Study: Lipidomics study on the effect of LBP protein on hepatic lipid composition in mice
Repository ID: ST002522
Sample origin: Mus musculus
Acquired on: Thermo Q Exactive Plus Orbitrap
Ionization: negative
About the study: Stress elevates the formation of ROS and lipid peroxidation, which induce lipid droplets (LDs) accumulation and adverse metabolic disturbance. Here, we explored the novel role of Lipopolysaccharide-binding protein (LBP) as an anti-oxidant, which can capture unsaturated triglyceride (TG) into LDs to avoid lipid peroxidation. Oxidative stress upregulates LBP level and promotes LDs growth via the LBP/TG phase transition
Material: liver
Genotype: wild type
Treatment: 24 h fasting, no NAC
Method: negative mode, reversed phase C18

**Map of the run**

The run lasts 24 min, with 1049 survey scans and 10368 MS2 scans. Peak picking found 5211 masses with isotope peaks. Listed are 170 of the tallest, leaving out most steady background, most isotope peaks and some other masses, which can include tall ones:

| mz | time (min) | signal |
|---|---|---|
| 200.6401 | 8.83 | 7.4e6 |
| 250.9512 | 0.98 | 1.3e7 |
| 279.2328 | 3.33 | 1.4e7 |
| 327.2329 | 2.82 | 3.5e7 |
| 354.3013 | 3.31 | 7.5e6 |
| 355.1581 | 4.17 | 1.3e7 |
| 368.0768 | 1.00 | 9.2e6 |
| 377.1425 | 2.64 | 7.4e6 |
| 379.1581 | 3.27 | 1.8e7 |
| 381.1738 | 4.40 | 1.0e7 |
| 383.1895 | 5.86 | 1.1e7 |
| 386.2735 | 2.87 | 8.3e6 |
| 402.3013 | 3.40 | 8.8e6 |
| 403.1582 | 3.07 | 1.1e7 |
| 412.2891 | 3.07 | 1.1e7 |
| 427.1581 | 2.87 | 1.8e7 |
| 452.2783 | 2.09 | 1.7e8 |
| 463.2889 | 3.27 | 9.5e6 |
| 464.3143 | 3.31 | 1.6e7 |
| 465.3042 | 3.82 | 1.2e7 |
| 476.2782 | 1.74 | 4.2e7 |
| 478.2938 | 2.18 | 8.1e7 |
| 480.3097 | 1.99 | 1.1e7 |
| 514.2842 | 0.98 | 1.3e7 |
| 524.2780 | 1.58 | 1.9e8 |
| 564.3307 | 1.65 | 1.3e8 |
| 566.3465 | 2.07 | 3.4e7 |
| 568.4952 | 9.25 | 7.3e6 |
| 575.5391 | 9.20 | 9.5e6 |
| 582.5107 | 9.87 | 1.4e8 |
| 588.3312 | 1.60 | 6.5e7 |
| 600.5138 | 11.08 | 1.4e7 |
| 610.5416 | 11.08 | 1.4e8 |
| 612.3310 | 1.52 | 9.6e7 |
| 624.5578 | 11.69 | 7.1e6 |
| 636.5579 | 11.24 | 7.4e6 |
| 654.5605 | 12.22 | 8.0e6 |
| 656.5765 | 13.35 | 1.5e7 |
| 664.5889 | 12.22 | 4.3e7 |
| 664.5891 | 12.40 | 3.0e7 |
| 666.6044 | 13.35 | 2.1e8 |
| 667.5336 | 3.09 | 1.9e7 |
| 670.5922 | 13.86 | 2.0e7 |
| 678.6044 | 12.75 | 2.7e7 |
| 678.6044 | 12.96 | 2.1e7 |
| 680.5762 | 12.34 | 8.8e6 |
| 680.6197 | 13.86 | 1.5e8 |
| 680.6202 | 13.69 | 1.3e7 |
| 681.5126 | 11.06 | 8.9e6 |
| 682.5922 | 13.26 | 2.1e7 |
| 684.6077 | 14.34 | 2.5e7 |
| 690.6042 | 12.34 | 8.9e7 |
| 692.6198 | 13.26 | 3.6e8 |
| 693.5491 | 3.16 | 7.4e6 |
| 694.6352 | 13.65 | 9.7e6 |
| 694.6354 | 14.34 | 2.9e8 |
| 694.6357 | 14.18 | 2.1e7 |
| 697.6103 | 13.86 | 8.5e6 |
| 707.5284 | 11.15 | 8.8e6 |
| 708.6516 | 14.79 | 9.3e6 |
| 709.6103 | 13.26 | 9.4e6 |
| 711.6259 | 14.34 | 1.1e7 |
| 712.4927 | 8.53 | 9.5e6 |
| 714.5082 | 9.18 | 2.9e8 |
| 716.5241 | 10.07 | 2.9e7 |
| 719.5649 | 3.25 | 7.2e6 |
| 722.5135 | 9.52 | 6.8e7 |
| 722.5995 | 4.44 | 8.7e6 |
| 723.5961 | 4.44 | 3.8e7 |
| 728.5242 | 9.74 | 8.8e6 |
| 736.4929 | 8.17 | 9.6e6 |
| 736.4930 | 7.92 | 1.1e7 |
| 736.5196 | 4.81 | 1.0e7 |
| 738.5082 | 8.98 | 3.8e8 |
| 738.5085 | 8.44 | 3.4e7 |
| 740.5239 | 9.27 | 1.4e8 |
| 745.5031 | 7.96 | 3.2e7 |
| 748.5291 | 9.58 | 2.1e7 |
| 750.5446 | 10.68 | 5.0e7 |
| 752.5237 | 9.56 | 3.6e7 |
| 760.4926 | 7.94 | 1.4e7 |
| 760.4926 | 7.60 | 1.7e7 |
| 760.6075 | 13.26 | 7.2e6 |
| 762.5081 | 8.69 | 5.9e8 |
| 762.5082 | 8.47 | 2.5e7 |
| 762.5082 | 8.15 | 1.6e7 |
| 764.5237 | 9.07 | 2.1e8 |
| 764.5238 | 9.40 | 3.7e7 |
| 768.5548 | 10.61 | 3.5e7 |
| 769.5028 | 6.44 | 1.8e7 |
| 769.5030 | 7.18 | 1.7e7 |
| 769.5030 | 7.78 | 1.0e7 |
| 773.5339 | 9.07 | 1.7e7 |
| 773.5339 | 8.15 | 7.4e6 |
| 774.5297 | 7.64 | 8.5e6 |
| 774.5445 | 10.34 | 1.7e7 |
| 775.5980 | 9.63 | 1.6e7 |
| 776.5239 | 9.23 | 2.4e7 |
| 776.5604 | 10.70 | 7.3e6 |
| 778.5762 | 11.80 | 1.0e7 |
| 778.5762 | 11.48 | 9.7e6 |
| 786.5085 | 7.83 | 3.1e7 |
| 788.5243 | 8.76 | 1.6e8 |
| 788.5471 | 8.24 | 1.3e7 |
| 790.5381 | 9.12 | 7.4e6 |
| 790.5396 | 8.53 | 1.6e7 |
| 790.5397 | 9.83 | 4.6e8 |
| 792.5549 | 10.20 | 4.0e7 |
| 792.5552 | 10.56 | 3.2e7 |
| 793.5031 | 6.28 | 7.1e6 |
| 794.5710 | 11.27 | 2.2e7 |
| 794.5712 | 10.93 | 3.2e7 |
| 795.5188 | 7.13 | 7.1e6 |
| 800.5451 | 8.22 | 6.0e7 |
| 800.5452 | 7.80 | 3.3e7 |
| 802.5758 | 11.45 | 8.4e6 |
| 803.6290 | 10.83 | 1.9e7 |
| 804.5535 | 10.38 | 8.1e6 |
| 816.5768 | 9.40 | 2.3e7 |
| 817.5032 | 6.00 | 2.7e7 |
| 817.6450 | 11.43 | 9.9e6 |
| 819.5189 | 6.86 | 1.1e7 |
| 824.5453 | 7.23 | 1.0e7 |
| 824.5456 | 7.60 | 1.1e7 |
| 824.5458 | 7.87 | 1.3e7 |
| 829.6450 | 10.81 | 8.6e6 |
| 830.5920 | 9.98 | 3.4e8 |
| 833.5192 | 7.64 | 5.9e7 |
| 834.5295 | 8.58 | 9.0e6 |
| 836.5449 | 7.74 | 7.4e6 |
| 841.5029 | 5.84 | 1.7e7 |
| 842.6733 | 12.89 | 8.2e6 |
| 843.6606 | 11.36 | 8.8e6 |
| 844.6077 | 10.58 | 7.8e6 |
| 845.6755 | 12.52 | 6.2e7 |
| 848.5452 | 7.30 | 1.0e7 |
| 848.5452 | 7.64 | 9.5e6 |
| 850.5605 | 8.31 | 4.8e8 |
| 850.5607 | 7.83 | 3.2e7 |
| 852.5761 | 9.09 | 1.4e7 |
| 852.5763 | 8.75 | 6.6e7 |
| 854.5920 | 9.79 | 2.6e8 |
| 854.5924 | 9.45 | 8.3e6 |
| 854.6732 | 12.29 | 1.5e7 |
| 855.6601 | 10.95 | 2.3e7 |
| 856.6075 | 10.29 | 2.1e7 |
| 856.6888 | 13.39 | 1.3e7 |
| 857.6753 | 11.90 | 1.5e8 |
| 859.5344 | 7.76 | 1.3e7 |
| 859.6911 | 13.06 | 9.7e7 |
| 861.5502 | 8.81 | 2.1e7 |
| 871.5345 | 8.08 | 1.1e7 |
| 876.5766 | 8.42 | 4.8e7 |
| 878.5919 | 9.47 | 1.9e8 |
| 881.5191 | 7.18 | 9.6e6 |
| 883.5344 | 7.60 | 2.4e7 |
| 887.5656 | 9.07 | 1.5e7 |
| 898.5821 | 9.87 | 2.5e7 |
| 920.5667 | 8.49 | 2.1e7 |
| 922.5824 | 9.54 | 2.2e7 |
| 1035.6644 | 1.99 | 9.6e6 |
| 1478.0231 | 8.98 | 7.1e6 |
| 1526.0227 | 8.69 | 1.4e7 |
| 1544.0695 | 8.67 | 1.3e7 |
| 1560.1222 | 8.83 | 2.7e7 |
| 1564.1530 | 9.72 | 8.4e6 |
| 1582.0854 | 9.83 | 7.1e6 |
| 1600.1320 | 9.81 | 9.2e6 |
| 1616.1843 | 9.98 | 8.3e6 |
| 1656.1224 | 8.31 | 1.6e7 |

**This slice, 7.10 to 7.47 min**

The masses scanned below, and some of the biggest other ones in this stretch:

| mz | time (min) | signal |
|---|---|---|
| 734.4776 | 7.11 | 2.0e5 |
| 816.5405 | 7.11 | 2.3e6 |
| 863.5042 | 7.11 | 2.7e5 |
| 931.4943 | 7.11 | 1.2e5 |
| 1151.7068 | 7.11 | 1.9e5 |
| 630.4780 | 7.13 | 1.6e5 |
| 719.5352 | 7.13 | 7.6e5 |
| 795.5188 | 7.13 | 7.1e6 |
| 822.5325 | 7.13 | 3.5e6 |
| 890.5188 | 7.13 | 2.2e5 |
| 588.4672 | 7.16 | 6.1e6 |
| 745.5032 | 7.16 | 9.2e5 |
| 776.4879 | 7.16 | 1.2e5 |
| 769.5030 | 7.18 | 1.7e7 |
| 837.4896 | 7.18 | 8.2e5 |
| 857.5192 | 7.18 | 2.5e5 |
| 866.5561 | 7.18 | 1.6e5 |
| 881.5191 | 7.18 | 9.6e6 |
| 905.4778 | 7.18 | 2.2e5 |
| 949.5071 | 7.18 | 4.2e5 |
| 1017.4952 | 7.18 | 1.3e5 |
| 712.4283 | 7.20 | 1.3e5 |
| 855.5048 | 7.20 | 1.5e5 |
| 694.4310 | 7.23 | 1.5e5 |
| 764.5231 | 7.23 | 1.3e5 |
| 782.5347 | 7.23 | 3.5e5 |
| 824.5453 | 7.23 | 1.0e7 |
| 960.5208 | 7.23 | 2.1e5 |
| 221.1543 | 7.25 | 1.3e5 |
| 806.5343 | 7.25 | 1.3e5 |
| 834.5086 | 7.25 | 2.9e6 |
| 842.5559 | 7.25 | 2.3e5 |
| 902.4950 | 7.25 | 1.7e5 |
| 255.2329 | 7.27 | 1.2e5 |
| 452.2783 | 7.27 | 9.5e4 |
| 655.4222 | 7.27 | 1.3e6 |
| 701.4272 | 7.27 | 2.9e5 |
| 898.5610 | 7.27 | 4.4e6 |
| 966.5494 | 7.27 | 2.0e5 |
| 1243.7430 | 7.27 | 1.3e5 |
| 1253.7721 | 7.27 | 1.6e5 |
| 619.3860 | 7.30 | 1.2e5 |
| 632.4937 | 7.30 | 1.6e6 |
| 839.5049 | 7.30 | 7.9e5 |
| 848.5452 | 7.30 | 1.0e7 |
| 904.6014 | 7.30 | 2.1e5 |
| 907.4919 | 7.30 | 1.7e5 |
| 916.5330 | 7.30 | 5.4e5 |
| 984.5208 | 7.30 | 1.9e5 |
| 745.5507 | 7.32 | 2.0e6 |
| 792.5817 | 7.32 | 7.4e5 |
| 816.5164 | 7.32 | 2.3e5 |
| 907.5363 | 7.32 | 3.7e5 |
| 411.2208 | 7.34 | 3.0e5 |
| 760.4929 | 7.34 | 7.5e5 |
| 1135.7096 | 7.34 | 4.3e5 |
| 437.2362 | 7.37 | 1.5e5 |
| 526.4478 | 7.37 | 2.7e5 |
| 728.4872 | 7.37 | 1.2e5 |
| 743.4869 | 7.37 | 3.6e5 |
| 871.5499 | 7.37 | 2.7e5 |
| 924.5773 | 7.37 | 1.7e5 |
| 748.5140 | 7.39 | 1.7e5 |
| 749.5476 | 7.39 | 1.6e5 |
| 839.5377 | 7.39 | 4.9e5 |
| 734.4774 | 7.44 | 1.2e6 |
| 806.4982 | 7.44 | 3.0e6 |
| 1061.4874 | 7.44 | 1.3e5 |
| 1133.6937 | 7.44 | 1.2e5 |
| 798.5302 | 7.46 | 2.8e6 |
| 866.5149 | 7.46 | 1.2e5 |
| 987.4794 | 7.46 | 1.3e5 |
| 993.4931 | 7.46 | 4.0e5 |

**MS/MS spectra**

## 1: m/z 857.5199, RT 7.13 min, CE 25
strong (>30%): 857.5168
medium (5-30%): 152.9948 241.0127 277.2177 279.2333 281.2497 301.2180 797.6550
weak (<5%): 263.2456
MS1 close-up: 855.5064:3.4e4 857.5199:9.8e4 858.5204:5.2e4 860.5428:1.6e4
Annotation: PI 36:4, C45H79O13P, [M-H]-; phosphatidylinositol by its class-specific fragments.
Peak formulas, by exact mass:
  857.5168: C45H78O13P- precursor
  279.2333: C18H31O2-
  277.2177: C18H29O2-
  152.9948: C3H6O5P-

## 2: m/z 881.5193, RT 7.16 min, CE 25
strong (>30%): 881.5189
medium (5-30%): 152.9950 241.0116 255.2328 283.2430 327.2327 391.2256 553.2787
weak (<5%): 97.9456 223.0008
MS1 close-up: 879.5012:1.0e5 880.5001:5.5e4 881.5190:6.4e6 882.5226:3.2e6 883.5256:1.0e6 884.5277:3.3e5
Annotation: Level 3: PI 16:0_22:6 | C47H79O13P | [M-H]-.
Peak formulas, by exact mass:
  881.5189: C47H78O13P- precursor
  553.2787: C25H46O11P-
  391.2256: C19H36O6P-
  327.2327: C22H31O2-
  283.2430: C21H31-
  255.2328: C16H31O2-
  241.0116: C6H10O8P-
  223.0008: C6H8O7P-
  152.9950: C3H6O5P-

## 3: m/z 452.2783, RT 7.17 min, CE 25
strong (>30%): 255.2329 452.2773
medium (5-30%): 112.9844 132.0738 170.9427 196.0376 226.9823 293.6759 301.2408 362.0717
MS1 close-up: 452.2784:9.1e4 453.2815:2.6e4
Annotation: Lipid: LPE 16:0 (C21H44NO7P, [M-H]-).
Peak formulas, by exact mass:
  452.2773: C21H43NO7P- precursor
  255.2329: C16H31O2-
  196.0376: C5H11NO5P-

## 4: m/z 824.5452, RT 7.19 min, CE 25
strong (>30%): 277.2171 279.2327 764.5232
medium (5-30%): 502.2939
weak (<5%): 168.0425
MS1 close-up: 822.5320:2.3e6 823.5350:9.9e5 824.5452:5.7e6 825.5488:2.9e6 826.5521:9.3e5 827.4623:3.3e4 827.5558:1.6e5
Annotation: Fragments are those of a phosphatidylcholine. Mass fits PC 18:2_18:3, C44H78NO8P, as [M+HCOO]-.
Peak formulas, by exact mass:
  764.5232: C43H75NO8P- (loss of C2H4O2)
  502.2939: C25H45NO7P-
  279.2327: C18H31O2-
  277.2171: C18H29O2-

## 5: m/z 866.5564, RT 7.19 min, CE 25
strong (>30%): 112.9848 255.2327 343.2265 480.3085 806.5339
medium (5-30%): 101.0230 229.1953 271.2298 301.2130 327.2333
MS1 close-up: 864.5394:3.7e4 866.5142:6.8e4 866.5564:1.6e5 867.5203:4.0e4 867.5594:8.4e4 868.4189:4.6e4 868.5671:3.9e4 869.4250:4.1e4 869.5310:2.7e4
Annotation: [M+HCOO]- of PC 38:6;O, C46H80NO9P. Confidence 0.91.
Peak formulas, by exact mass:
  806.5339: C45H77NO9P- (loss of C2H4O2)
  480.3085: C23H47NO7P-
  343.2265: C22H31O3-
  327.2333: C22H31O2-
  271.2298: C19H29N-•
  255.2327: C16H31O2-
  229.1953: C17H25-

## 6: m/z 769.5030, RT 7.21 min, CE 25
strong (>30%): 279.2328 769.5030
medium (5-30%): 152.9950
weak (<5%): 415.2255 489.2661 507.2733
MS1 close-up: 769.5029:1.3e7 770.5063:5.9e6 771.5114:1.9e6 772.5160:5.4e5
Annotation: The fragments point to phosphatidylglycerol (or its isomer BMP): PG 18:2_18:2, C42H75O10P, [M-H]-. Chain lengths come from the fragments; sn-positions and double-bond positions are open.
Peak formulas, by exact mass:
  769.5030: C42H74O10P- precursor
  279.2328: C18H31O2-
  152.9950: C3H6O5P-

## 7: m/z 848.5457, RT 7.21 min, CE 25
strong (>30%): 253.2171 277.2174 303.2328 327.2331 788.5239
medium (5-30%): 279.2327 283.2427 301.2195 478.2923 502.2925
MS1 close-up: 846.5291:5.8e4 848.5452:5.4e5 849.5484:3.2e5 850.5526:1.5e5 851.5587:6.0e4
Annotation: Lipid: PC 38:7 (C46H78NO8P, [M+HCOO]-). Only the total of carbons and double bonds is known.
Peak formulas, by exact mass:
  788.5239: C45H75NO8P- (loss of C2H4O2)
  502.2925: C25H45NO7P-
  478.2923: C23H45NO7P-
  327.2331: C22H31O2-
  303.2328: C20H31O2-
  283.2427: C21H31-
  279.2327: C18H31O2-
  277.2174: C18H29O2-
  253.2171: C16H29O2-

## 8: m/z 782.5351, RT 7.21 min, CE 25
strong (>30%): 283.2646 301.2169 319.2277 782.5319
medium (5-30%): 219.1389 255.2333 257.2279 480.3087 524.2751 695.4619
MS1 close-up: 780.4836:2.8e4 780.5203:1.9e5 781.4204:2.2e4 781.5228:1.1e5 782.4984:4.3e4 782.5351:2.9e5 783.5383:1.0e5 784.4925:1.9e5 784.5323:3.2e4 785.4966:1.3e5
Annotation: Composition C43H77NO9P-; not identified further. Confidence 1.00. Class: Glycerophospholipids.
Peak formulas, by exact mass:
  782.5319: C43H77NO9P- precursor
  480.3087: C23H47NO7P-
  319.2277: C20H31O3-
  301.2169: C20H29O2-
  283.2646: C18H35O2-
  257.2279: C19H29-
  255.2333: C16H31O2-
  219.1389: C14H19O2-

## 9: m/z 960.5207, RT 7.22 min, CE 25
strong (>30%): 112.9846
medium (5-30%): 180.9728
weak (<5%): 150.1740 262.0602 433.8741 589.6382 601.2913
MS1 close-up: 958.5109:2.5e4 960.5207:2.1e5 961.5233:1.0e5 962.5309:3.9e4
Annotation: Tentative composition C49H78F3NO12P-. This ion alone may not settle the call. Confidence 0.84.

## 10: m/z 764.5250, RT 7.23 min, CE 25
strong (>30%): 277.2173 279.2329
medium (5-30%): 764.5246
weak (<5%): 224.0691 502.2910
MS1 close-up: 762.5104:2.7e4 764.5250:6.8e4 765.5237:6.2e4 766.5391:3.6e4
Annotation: C43H75NO8P-; most likely C43H76NO8P as [M-H]-. No structure assigned. Confidence 0.95. Class: Glycerophospholipids.
Peak formulas, by exact mass:
  764.5246: C43H75NO8P- precursor
  279.2329: C18H31O2-
  277.2173: C18H29O2-

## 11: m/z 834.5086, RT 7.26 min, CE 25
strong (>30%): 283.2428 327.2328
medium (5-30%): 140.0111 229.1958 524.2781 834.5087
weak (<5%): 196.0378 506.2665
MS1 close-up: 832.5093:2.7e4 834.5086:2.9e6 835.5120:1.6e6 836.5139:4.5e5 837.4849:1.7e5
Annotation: PE 22:6_22:6, C49H74NO8P, [M-H]-; phosphatidylethanolamine by its class-specific fragments.
Peak formulas, by exact mass:
  834.5087: C49H73NO8P- precursor
  524.2781: C27H43NO7P-
  327.2328: C22H31O2-
  283.2428: C21H31-
  229.1958: C17H25-
  196.0378: C5H11NO5P-
  140.0111: C2H7NO4P-

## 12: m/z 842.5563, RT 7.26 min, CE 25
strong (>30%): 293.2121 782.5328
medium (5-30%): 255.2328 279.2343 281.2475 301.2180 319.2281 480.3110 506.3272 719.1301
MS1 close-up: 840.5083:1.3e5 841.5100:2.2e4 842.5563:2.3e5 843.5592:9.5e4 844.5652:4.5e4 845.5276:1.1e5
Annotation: A weak lead: PC 36:4;O, C44H80NO9P, [M+HCOO]-. Confidence 0.69.
Peak formulas, by exact mass:
  782.5328: C43H77NO9P- (loss of C2H4O2)
  319.2281: C20H31O3-
  293.2121: C18H29O3-
  281.2475: C18H33O2-
  255.2328: C16H31O2-

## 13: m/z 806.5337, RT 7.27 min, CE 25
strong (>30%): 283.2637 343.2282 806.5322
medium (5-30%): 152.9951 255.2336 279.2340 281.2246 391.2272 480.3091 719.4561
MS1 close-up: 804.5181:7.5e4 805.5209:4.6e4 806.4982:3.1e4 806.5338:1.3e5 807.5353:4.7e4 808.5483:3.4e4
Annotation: C45H77NO9P-; most likely C45H78NO9P as [M-H]-. No structure assigned. Confidence 0.99. Class: Glycerophospholipids.
Peak formulas, by exact mass:
  806.5322: C45H77NO9P- precursor
  480.3091: C23H47NO7P-
  391.2272: C26H31O3-
  343.2282: C22H31O3-
  283.2637: C18H35O2-
  281.2246: C14H34O3P-
  255.2336: C16H31O2-
  152.9951: C3H6O5P-

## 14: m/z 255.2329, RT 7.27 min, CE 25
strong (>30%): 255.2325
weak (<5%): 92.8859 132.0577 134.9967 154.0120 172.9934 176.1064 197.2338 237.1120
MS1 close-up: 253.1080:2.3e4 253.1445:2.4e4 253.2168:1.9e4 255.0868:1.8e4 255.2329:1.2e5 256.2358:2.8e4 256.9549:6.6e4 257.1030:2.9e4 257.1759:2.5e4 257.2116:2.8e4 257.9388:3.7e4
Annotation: Tentative composition C16H31O2-. Possibly formed in the source.

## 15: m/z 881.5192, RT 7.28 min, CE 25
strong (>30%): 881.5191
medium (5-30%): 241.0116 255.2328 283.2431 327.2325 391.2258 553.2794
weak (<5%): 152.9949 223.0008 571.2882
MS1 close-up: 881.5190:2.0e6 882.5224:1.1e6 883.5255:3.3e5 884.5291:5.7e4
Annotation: phosphatidylinositol; PI 16:0_22:6; C47H79O13P; [M-H]-.
Peak formulas, by exact mass:
  881.5191: C47H78O13P- precursor
  571.2882: C25H48O12P-
  553.2794: C25H46O11P-
  391.2258: C19H36O6P-
  327.2325: C22H31O2-
  283.2431: C21H31-
  255.2328: C16H31O2-
  241.0116: C6H10O8P-
  223.0008: C6H8O7P-
  152.9949: C3H6O5P-

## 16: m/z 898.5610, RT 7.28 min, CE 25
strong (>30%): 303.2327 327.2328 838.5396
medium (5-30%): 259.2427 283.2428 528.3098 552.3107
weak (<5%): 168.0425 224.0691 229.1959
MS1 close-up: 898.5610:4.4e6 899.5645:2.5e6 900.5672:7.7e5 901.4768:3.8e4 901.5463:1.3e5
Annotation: phosphatidylcholine; PC 20:4_22:6; C50H80NO8P; [M+HCOO]-.
Peak formulas, by exact mass:
  838.5396: C49H77NO8P- (loss of C2H4O2)
  552.3107: C29H47NO7P-
  528.3098: C27H47NO7P-
  327.2328: C22H31O2-
  303.2327: C20H31O2-
  283.2428: C21H31-
  259.2427: C19H31-
  168.0425: C4H11NO4P-

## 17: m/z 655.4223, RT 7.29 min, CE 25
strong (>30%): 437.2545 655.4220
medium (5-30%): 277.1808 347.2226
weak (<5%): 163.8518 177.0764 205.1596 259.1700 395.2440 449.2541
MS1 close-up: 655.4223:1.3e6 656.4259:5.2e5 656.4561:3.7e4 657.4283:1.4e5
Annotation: Composition C39H59O8-; not identified further. Confidence 1.00. Class: Benzene and substituted derivatives.
Peak formulas, by exact mass:
  655.4220: C39H59O8- precursor
  449.2541: C25H37O7-
  437.2545: C24H37O7-
  395.2440: C22H35O6-
  347.2226: C21H31O4-
  277.1808: C17H25O3-
  259.1700: C17H23O2-
  205.1596: C14H21O-

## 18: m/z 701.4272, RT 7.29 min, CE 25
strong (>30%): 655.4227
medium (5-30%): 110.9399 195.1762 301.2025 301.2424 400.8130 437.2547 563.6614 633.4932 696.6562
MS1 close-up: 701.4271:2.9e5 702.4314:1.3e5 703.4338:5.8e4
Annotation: Tentative composition C40H61O10-. This scan alone may not settle the call. Confidence 0.74.
Peak formulas, by exact mass:
  655.4227: C39H59O8- (loss of CH2O2)
  437.2547: C24H37O7-
  301.2025: C16H29O5-
  195.1762: C13H23O-

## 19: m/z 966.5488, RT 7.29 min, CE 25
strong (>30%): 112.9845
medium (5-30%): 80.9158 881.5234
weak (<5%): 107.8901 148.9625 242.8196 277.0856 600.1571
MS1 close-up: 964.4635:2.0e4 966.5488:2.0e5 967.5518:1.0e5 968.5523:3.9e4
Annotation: Comes out with scan 16, and together they fit one molecule, C50H80NO8P, as [M+HCOO]- there and [M+HCOO+HCOONa]- here. That would make the ion C52H82NNaO12P-.
Peak formulas, by exact mass:
  112.9845: C2H2NaO4-

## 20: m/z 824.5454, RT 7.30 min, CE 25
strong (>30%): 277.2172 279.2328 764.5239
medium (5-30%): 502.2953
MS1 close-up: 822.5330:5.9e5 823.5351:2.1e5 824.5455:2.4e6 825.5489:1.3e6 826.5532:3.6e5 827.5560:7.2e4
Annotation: Fragments are those of a phosphatidylcholine. Mass fits PC 18:2_18:3, C44H78NO8P, as [M+HCOO]-. Double-bond positions are not determined.
Peak formulas, by exact mass:
  764.5239: C43H75NO8P- (loss of C2H4O2)
  279.2328: C18H31O2-
  277.2172: C18H29O2-

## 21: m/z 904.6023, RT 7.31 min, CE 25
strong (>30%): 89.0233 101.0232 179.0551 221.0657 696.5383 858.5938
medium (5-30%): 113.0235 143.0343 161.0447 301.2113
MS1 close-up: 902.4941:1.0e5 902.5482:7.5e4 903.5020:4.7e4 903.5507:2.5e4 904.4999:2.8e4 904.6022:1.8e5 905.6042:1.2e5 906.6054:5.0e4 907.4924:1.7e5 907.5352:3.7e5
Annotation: Composition C47H86NO15-; not identified further. Confidence 0.93.
Peak formulas, by exact mass:
  858.5938: C46H84NO13- (loss of CH2O2)
  221.0657: C8H13O7-
  179.0551: C6H11O6-
  161.0447: C6H9O5-
  143.0343: C6H7O4-
  113.0235: C5H5O3-

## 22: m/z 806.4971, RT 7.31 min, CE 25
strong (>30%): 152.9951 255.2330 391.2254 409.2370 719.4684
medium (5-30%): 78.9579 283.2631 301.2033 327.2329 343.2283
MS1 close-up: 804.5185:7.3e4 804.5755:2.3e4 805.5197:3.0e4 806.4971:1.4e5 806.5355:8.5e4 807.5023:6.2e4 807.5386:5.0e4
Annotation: [M-H]- of PS 16:0_22:6, C44H74NO10P (rule-based lipid annotation). Chain lengths come from the fragments; sn-positions and double-bond positions are open.
Peak formulas, by exact mass:
  409.2370: C26H33O4-
  391.2254: C19H36O6P-
  343.2283: C22H31O3-
  327.2329: C22H31O2-
  283.2631: C18H35O2-
  255.2330: C16H31O2-
  152.9951: C3H6O5P-

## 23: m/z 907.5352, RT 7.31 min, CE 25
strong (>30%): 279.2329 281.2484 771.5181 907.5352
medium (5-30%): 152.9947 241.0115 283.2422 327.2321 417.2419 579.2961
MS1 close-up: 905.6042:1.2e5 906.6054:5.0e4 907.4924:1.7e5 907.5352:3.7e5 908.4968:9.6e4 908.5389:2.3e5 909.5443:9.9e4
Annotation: [M-H]- of PI 18:1_22:6, C49H81O13P (rule-based lipid annotation).
Peak formulas, by exact mass:
  907.5352: C49H80O13P- precursor
  771.5181: C42H76O10P-
  327.2321: C22H31O2-
  283.2422: C21H31-
  281.2484: C18H33O2-
  279.2329: C18H31O2-
  241.0115: C6H10O8P-
  152.9947: C3H6O5P-

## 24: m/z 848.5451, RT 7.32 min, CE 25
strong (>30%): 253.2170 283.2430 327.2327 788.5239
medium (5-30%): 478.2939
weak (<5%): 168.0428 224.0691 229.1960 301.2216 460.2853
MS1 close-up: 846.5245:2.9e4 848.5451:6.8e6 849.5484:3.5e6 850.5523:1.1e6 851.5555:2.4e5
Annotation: Fragments are those of a phosphatidylcholine. Mass fits PC 16:1_22:6, C46H78NO8P, as [M+HCOO]-.
Peak formulas, by exact mass:
  788.5239: C45H75NO8P- (loss of C2H4O2)
  478.2939: C23H45NO7P-
  327.2327: C22H31O2-
  283.2430: C21H31-
  253.2170: C16H29O2-
  229.1960: C17H25-
  168.0428: C4H11NO4P-

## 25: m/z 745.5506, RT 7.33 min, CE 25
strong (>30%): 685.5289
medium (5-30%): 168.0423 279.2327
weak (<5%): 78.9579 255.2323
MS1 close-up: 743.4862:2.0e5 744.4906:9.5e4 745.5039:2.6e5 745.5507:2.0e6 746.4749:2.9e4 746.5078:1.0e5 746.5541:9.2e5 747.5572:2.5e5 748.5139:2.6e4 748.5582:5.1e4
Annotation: SM 34:2;O2, C39H77N2O6P, [M+HCOO]-; sphingomyelin by its class-specific fragments.
Peak formulas, by exact mass:
  685.5289: C38H74N2O6P- (loss of C2H4O2)
  279.2327: C18H31O2-
  168.0423: C4H11NO4P-

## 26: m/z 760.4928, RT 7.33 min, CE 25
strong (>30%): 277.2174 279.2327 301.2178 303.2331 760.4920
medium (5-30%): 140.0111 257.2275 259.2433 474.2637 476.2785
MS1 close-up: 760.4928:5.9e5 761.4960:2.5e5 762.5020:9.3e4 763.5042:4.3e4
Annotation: Level 3: PE 38:7 | C43H72NO8P | [M-H]-. Sum composition; the individual chains are not resolved.
Peak formulas, by exact mass:
  760.4920: C43H71NO8P- precursor
  476.2785: C23H43NO7P-
  303.2331: C20H31O2-
  301.2178: C20H29O2-
  279.2327: C18H31O2-
  277.2174: C18H29O2-
  259.2433: C19H31-
  257.2275: C19H29-
  140.0111: C2H7NO4P-

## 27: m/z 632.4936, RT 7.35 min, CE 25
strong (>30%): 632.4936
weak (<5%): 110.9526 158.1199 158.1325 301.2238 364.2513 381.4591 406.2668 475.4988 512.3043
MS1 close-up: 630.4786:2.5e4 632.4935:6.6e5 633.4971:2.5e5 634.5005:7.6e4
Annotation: Tentative composition C35H70NO6S-. This scan alone may not settle the call.

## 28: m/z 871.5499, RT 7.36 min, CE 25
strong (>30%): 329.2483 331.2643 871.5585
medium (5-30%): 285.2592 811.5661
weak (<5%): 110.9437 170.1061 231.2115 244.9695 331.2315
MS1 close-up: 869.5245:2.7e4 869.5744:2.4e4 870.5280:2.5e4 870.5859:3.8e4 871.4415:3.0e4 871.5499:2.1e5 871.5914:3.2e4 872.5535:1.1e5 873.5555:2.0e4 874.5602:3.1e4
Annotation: Composition C50H80O10P-; not identified further. Confidence 0.99. Class: Glycerophospholipids.
Peak formulas, by exact mass:
  871.5585: C50H80O10P- precursor
  331.2643: C22H35O2-
  329.2483: C22H33O2-
  285.2592: C21H33-

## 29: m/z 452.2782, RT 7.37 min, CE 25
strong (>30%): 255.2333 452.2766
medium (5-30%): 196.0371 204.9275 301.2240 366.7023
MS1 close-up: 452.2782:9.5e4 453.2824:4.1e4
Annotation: Fragments are those of a lysophosphatidylethanolamine. Mass fits LPE 16:0, C21H44NO7P, as [M-H]-.
Peak formulas, by exact mass:
  452.2766: C21H43NO7P- precursor
  255.2333: C16H31O2-
  196.0371: C5H11NO5P-

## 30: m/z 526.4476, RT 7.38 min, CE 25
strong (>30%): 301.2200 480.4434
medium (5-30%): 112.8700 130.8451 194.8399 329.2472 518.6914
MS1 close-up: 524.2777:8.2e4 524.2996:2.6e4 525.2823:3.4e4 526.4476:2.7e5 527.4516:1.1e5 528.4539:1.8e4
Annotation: Composition C31H60NO5-; not identified further. Some main peaks are unassigned, so the spectrum may be mixed.

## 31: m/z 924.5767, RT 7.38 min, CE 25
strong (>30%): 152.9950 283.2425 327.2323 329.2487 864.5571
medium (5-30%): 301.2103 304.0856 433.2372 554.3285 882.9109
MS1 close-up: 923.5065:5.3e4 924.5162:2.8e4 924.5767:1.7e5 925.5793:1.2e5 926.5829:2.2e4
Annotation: The fragments point to phosphatidylcholine: PC 22:5_22:6, C52H82NO8P, [M+HCOO]-.
Peak formulas, by exact mass:
  554.3285: C36H44NO4-
  433.2372: C28H33O4-
  329.2487: C22H33O2-
  327.2323: C22H31O2-
  283.2425: C21H31-
  152.9950: C3H6O5P-

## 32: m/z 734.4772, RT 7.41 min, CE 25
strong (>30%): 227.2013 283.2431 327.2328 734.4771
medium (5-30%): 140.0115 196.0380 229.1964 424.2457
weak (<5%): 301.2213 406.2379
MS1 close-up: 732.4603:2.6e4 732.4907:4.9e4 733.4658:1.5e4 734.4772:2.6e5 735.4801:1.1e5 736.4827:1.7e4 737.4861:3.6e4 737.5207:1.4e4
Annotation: Lipid: PE 14:0_22:6 (C41H70NO8P, [M-H]-). Double-bond positions are not determined.
Peak formulas, by exact mass:
  734.4771: C41H69NO8P- precursor
  424.2457: C19H39NO7P-
  327.2328: C22H31O2-
  283.2431: C21H31-
  229.1964: C17H25-
  227.2013: C14H27O2-
  196.0380: C5H11NO5P-
  140.0115: C2H7NO4P-

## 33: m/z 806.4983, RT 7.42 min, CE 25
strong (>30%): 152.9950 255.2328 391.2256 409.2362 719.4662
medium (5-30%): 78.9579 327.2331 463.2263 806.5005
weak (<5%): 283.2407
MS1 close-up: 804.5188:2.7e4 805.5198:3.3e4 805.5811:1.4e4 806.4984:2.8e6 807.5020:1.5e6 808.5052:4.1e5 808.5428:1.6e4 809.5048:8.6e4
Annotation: phosphatidylserine; PS 16:0_22:6; C44H74NO10P; [M-H]-.
Peak formulas, by exact mass:
  806.5005: C44H73NO10P- precursor
  719.4662: C41H68O8P- (loss of C3H5NO2)
  463.2263: C25H36O6P-
  409.2362: C19H38O7P-
  391.2256: C19H36O6P-
  327.2331: C22H31O2-
  255.2328: C16H31O2-
  152.9950: C3H6O5P-

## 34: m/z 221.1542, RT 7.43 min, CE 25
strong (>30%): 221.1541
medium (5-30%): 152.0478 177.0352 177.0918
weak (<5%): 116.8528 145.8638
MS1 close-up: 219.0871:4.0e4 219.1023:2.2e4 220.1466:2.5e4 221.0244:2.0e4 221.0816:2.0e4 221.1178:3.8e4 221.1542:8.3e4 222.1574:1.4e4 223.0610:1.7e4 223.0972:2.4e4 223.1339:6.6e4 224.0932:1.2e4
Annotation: Composition C14H21O2-; not identified further. Possibly formed in the source.

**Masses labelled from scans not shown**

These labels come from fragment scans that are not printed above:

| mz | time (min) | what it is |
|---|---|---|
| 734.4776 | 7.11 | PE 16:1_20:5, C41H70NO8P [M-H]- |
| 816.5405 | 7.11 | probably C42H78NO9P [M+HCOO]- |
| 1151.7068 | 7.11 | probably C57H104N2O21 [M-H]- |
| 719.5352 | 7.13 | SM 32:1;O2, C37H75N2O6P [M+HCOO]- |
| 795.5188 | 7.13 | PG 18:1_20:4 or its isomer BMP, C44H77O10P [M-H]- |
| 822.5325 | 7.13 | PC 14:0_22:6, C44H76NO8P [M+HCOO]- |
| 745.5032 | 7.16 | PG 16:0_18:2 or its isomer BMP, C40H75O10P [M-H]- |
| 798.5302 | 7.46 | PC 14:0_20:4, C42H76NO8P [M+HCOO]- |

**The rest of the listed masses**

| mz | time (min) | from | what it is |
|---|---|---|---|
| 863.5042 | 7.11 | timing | probably [M-H+HCOONa]- of the molecule that gives 795.5188 (PG 18:1_20:4 or its isomer BMP) |
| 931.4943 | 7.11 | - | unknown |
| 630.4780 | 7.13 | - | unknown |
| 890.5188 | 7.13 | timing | probably [M+HCOO+HCOONa]- of the molecule that gives 822.5325 (PC 14:0_22:6) |
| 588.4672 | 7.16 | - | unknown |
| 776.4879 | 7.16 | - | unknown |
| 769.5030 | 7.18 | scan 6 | PG 18:2_18:2 or its isomer BMP, C42H75O10P [M-H]- |
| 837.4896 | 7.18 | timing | probably [M-H+HCOONa]- of the molecule that gives 769.5030 (PG 18:2_18:2 or its isomer BMP) |
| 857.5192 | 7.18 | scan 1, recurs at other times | PI 36:4, C45H79O13P [M-H]- (perhaps background, or a peak's tail) |
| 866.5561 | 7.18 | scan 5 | PC 38:6;O, C46H80NO9P [M+HCOO]- |
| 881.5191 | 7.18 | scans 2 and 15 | PI 16:0_22:6, C47H79O13P [M-H]- |
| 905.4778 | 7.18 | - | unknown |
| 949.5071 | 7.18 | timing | probably [M-H+HCOONa]- of the molecule that gives 881.5191 (PI 16:0_22:6) |
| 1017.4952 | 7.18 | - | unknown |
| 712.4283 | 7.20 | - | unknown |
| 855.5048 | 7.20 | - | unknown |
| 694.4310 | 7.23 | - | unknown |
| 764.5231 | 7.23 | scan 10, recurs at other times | probably C43H76NO8P [M-H]- (perhaps background, or a peak's tail) |
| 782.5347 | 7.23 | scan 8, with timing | C43H77NO9P-, probably an in-source fragment of the molecule that gives 842.5559 (tentatively PC 36:4;O) |
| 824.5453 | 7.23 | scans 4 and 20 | PC 18:2_18:3, C44H78NO8P [M+HCOO]- |
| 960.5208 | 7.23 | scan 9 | tentatively C49H78F3NO12P- |
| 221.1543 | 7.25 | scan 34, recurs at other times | probably C14H21O2- (perhaps background, or a peak's tail) |
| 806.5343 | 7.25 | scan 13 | probably C45H78NO9P [M-H]- |
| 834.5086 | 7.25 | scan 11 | PE 22:6_22:6, C49H74NO8P [M-H]- |
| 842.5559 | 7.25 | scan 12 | tentatively PC 36:4;O, C44H80NO9P [M+HCOO]- |
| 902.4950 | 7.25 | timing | probably [M-H+HCOONa]- of the molecule that gives 834.5086 (PE 22:6_22:6) |
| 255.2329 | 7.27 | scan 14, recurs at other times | tentatively C16H31O2- (perhaps background, or a peak's tail) |
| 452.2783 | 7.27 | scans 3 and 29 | LPE 16:0, C21H44NO7P [M-H]- |
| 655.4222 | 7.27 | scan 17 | C39H59O8- |
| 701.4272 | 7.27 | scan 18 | tentatively C40H61O10- |
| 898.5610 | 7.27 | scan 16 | PC 20:4_22:6, C50H80NO8P [M+HCOO]- |
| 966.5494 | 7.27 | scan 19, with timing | probably [M+HCOO+HCOONa]- of the molecule that gives 898.5610 (PC 20:4_22:6) |
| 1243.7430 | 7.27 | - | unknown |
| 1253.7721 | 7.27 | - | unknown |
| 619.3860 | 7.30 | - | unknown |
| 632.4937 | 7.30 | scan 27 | tentatively C35H70NO6S- |
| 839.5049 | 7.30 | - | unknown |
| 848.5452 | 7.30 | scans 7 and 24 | PC 38:7, C46H78NO8P [M+HCOO]- |
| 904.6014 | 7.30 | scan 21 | C47H86NO15- |
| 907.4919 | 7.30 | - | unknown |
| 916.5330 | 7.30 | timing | probably [M+HCOO+HCOONa]- of the molecule that gives 848.5452 (PC 38:7) |
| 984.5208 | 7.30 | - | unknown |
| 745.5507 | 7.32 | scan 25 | SM 34:2;O2, C39H77N2O6P [M+HCOO]- |
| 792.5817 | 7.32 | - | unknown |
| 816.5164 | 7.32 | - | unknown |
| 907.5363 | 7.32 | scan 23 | PI 18:1_22:6, C49H81O13P [M-H]- |
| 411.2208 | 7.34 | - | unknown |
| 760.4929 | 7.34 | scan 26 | PE 38:7, C43H72NO8P [M-H]- |
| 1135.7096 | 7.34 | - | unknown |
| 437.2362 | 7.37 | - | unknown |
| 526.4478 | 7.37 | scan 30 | probably C31H60NO5- (the spectrum may be mixed) |
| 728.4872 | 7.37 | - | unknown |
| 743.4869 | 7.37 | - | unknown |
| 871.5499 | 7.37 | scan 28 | C50H80O10P- |
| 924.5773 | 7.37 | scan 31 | PC 22:5_22:6, C52H82NO8P [M+HCOO]- |
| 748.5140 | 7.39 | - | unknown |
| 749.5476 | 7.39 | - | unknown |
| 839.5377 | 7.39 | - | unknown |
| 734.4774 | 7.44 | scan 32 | PE 14:0_22:6, C41H70NO8P [M-H]- |
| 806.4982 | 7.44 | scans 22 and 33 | PS 16:0_22:6, C44H74NO10P [M-H]- |
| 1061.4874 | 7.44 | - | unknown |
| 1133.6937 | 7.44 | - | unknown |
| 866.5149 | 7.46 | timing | probably [M+HCOO+HCOONa]- of the molecule that gives 798.5302 (PC 14:0_20:4) |
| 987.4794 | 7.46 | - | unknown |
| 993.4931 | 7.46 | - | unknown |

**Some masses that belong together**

- At 7.13 min, 2 masses probably come from one molecule, PG 18:1_20:4 or its isomer BMP (C44H77O10P): 795.5188 [M-H]- and 863.5042 [M-H+HCOONa]-.
- At 7.13 min, 2 masses probably come from one molecule, PC 14:0_22:6 (C44H76NO8P): 822.5325 [M+HCOO]- and 890.5188 [M+HCOO+HCOONa]-.
- At 7.18 min, 2 masses probably come from one molecule, PG 18:2_18:2 or its isomer BMP (C42H75O10P): 769.5030 [M-H]- and 837.4896 [M-H+HCOONa]-.
- At 7.18 min, 2 masses probably come from one molecule, PI 16:0_22:6 (C47H79O13P): 881.5191 [M-H]- and 949.5071 [M-H+HCOONa]-.
- At 7.25 min, 2 masses probably come from one molecule, PE 22:6_22:6 (C49H74NO8P): 834.5086 [M-H]- and 902.4950 [M-H+HCOONa]-.
- At 7.25 min, 2 masses probably come from one molecule, tentatively PC 36:4;O (C44H80NO9P): 842.5559 [M+HCOO]- and 782.5347 fragment.
- At 7.27 min, 2 masses probably come from one molecule, PC 20:4_22:6 (C50H80NO8P): 898.5610 [M+HCOO]- and 966.5494 [M+HCOO+HCOONa]-.
- At 7.30 min, 2 masses probably come from one molecule, PC 38:7 (C46H78NO8P): 848.5452 [M+HCOO]- and 916.5330 [M+HCOO+HCOONa]-.
- At 7.46 min, 2 masses probably come from one molecule, PC 14:0_20:4 (C42H76NO8P): 798.5302 [M+HCOO]- and 866.5149 [M+HCOO+HCOONa]-.